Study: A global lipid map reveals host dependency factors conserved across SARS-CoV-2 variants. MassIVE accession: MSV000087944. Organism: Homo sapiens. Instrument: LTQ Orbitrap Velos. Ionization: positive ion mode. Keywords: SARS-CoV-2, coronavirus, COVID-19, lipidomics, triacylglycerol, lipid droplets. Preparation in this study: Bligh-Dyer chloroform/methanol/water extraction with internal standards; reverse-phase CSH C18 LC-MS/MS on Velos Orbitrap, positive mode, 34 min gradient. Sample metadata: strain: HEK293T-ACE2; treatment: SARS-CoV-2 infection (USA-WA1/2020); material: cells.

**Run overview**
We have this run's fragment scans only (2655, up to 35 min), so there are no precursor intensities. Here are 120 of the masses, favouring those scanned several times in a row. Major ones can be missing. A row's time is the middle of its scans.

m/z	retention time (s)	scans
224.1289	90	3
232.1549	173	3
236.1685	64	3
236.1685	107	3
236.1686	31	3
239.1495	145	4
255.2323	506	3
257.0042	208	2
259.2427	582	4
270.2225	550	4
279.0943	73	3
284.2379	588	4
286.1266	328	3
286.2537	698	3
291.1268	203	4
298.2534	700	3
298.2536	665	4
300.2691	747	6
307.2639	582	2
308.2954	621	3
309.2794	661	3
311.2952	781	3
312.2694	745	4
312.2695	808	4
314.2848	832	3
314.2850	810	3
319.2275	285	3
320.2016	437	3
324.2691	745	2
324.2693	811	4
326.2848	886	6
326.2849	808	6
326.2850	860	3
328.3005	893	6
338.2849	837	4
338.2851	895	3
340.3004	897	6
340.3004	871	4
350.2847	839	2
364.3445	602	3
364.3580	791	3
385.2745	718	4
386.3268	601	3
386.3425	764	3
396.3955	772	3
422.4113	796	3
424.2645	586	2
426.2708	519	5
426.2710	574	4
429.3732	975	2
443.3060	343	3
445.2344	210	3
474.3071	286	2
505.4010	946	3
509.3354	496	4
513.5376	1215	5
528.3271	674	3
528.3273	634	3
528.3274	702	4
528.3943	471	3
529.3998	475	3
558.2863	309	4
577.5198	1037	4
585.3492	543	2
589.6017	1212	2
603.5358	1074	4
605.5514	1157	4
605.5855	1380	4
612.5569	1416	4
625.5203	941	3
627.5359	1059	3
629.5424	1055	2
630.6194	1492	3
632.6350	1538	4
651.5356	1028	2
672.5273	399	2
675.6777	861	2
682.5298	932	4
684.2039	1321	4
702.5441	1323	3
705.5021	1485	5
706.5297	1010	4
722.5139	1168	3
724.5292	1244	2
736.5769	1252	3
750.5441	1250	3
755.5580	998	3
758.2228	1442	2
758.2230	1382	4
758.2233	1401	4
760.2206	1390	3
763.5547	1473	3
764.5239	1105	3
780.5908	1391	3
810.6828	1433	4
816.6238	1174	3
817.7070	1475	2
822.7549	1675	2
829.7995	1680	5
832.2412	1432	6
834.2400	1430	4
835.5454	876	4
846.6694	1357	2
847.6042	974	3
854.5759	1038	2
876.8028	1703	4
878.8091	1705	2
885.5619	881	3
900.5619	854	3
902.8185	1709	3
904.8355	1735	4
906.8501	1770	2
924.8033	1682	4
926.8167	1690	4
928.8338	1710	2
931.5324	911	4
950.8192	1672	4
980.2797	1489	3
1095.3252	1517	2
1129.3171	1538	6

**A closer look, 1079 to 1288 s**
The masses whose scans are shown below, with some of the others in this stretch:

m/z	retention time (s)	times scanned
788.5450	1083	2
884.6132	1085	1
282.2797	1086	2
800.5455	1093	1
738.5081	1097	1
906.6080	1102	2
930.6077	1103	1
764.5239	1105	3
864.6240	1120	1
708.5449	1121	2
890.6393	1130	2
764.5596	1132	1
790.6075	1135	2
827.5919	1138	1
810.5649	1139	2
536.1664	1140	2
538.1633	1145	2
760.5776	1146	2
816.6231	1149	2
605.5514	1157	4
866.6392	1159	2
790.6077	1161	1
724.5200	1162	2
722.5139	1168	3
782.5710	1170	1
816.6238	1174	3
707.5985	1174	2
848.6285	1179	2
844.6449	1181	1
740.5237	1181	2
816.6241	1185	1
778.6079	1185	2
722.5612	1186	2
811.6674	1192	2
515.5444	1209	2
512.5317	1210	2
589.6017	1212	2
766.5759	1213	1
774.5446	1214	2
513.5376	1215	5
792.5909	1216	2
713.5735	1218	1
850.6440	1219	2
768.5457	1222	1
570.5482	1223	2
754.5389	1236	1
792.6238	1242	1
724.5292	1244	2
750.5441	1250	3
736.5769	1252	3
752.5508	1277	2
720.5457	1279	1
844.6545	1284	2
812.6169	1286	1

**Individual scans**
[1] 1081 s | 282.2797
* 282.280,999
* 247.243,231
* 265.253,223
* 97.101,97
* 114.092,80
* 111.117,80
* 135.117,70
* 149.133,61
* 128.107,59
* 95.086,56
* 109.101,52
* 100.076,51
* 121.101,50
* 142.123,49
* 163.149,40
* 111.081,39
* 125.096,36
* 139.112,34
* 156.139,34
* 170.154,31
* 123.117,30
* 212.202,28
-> A weak lead: FA 18:1 amide, C18H35NO, [M+H]+.
Fragment ions: 282.280: C18H36NO+ precursor; 265.253: C18H33O+ (NH3 lost); 247.243: C18H31+ (H2O + NH3 lost); 212.202: C13H26NO+ (C5H10 lost); 170.154: C10H20NO+; 156.139: C9H18NO+; 149.133: C11H17+; 142.123: C8H16NO+; 139.112: C9H15O+; 135.117: C10H15+; 128.107: C7H14NO+; 125.096: C8H13O+; 123.117: C9H15+; 121.101: C9H13+; 114.092: C6H12NO+; 111.117: C8H15+; 111.081: C7H11O+; 109.101: C8H13+; 100.076: C5H10NO+; 97.101: C7H13+; 95.086: C7H11+

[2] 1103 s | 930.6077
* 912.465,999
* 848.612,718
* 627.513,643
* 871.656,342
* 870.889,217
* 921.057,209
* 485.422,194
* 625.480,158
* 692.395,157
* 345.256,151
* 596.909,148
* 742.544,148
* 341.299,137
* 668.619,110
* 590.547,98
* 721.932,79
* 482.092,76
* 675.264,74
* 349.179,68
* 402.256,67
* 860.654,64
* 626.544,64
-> Tentative composition C49H89NO13P+.

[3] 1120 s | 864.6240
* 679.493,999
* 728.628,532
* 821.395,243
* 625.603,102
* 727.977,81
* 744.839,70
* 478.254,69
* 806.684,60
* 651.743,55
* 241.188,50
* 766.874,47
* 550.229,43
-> Tentative composition C46H88NO13+. The selected precursor is its M+2 isotope peak.

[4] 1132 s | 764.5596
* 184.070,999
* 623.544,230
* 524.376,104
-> Tentative composition C44H79NO7P+.

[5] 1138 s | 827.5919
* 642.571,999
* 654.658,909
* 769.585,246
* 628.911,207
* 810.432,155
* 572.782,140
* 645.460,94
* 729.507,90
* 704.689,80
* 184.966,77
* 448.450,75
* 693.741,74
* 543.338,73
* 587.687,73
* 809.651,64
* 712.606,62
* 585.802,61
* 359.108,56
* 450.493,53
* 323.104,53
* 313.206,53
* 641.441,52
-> Tentative composition C45H84N2O9P+. This ion alone may not settle the call. Much of the strong signal is not assigned to this ion.

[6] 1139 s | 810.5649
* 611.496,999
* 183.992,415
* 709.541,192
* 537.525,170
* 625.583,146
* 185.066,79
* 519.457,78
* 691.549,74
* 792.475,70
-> Tentative composition C45H81NO9P+. This scan alone may not settle the call.
Fragment ions: 537.525: C35H69O3+; 519.457: C37H59O+; 183.992: C7H5O4P+•

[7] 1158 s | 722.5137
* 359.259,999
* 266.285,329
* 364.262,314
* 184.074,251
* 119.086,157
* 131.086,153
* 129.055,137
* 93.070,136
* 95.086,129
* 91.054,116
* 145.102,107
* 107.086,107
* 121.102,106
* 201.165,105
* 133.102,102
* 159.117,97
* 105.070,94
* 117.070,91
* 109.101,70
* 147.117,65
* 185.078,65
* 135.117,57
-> [M+H]+ of PE O-36:6, C41H72NO7P; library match, given at the level the spectrum supports. Belongs to ether phosphatidylethanolamine.
Fragment ions: 364.262: C18H39NO4P+; 359.259: C23H35O3+; 266.285: C18H36N+; 201.165: C15H21+; 184.074: C5H15NO4P+; 159.117: C12H15+; 147.117: C11H15+; 145.102: C11H13+; 135.117: C10H15+; 133.102: C10H13+; 131.086: C10H11+; 129.055: C6H9O3+; 121.102: C9H13+; 119.086: C9H11+; 117.070: C9H9+; 109.101: C8H13+; 107.086: C8H11+; 105.070: C8H9+; 95.086: C7H11+; 93.070: C7H9+; 91.054: C7H7+

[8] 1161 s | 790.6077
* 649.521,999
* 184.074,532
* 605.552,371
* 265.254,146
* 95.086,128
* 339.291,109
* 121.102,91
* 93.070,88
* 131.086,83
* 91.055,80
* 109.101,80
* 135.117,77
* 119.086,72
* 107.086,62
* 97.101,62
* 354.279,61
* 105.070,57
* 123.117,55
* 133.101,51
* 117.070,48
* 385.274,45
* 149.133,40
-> Fragments with one fitting formula: 135.117 C10H15+, 133.101 C10H13+, 131.086 C10H11+, 123.117 C9H15+, 121.102 C9H13+, 119.086 C9H11+, 109.101 C8H13+, 107.086 C8H11+, 105.070 C8H9+, 97.101 C7H13+, 95.086 C7H11+, 93.070 C7H9+, 91.055 C7H7+.

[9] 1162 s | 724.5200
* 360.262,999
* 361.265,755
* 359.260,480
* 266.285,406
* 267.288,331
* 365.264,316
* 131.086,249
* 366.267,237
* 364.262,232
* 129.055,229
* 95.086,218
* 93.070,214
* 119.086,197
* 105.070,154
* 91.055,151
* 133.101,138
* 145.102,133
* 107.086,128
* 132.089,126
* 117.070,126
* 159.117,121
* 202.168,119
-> The ion is C41H73NO7P+. Likely class: Glycerophospholipids. The selected precursor is its M+2 isotope peak.

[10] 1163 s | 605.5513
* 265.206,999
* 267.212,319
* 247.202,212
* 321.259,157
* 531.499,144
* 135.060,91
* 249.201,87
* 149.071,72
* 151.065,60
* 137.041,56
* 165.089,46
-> Tentative composition C39H73O4+. This scan alone may not settle the call. Much of the strong signal is not assigned to this ion.

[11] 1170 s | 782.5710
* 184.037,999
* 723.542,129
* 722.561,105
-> Probably PC 36:4, C44H80NO8P, as [M+H]+.
Fragment ions: 722.561: C43H79O6P+•; 184.037: C4H11NO5P+

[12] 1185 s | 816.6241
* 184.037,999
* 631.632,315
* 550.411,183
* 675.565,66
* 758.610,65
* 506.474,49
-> Tentative composition C44H87N3O8P+. This ion alone may not settle the call.
Fragment ions: 758.610: C43H85NO7P+ (CH2N2O lost); 184.037: C4H11NO5P+

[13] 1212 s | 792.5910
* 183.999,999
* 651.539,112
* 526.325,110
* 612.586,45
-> Tentative composition C46H83NO7P+. This scan alone may not settle the call.

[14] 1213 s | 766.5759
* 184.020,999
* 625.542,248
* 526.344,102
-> Tentative composition C44H81NO7P+. This scan alone may not settle the call. Much of the strong signal is not assigned to this ion.

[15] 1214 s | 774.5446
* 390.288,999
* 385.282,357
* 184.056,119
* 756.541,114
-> The ion is C45H77NO7P+. This scan alone may not settle the call.

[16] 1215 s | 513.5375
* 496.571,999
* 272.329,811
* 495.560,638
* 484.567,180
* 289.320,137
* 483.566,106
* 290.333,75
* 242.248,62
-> Likely inorganic or metal-containing ion. This scan alone may not settle the call.

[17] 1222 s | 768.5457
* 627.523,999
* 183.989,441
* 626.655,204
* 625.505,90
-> Probably PE 38:5, C43H76NO8P, as [M+H]+. The selected precursor is its M+2 isotope peak.

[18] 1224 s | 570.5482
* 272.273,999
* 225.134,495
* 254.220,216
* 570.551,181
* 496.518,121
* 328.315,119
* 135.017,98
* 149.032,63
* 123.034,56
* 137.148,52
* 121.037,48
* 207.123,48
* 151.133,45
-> Tentative composition C35H72NO4+. This scan alone may not settle the call.

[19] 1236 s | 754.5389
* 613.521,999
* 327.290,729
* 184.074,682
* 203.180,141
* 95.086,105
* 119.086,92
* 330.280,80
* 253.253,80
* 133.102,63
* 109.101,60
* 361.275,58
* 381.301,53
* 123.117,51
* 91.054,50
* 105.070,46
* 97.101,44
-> The ion is C42H77NO8P+. Likely class: Glycerophospholipids.
Fragment ions: 613.521: C40H69O4+; 381.301: C23H41O4+; 361.275: C23H37O3+; 330.280: C22H36NO+; 327.290: C20H39O3+; 253.253: C17H33O+; 203.180: C15H23+; 184.074: C5H15NO4P+; 133.102: C10H13+; 123.117: C9H15+; 119.086: C9H11+; 109.101: C8H13+; 105.070: C8H9+; 97.101: C7H13+; 95.086: C7H11+; 91.054: C7H7+

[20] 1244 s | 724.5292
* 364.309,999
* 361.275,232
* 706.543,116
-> Tentative composition C41H75NO7P+. This scan alone may not settle the call.

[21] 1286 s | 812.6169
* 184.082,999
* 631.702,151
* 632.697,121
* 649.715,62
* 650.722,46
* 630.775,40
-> Tentative composition C46H87NO8P+. This scan alone may not settle the call.

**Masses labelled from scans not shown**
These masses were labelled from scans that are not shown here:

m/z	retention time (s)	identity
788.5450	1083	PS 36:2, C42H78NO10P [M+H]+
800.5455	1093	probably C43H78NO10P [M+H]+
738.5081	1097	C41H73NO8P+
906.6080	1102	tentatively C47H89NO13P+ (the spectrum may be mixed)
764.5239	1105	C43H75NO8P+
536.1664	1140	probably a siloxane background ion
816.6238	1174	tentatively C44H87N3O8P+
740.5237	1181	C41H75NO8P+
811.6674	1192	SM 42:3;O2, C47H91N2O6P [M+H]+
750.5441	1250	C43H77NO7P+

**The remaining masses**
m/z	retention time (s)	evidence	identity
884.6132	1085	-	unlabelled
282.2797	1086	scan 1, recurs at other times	tentatively FA 18:1 amide, C18H35NO [M+H]+, usually a lab contaminant (perhaps background, or a peak's tail)
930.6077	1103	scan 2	tentatively C49H89NO13P+
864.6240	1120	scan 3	perhaps an isotope peak of C46H88NO13+
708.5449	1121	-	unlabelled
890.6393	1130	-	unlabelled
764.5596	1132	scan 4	tentatively C44H79NO7P+
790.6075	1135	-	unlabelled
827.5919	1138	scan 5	tentatively C45H84N2O9P+ (the spectrum may be mixed)
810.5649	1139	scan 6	tentatively C45H81NO9P+
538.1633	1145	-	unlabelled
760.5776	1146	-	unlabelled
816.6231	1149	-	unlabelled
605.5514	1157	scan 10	tentatively C39H73O4+ (the spectrum may be mixed)
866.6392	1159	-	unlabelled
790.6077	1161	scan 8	unlabelled
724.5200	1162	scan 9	perhaps an isotope peak of C41H73NO7P+
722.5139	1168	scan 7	putatively PE O-36:6, C41H72NO7P [M+H]+
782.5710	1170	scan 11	likely PC 36:4, C44H80NO8P [M+H]+
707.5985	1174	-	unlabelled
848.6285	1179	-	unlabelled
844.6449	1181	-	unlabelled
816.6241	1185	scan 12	tentatively C44H87N3O8P+
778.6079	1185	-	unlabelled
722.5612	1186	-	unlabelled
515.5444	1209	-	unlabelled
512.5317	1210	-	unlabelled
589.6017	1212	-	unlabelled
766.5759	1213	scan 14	tentatively C44H81NO7P+ (the spectrum may be mixed)
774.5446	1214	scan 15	probably C45H77NO7P+
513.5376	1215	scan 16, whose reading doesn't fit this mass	unlabelled
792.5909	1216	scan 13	tentatively C46H83NO7P+
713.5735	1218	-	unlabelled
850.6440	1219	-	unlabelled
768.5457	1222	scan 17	perhaps an isotope peak of C43H77NO8P+
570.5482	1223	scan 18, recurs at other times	tentatively C35H72NO4+ (perhaps background, or a peak's tail)
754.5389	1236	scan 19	C42H77NO8P+
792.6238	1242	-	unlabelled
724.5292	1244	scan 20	tentatively C41H75NO7P+
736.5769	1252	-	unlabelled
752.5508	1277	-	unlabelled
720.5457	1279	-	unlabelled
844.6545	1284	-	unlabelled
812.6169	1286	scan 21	tentatively C46H87NO8P+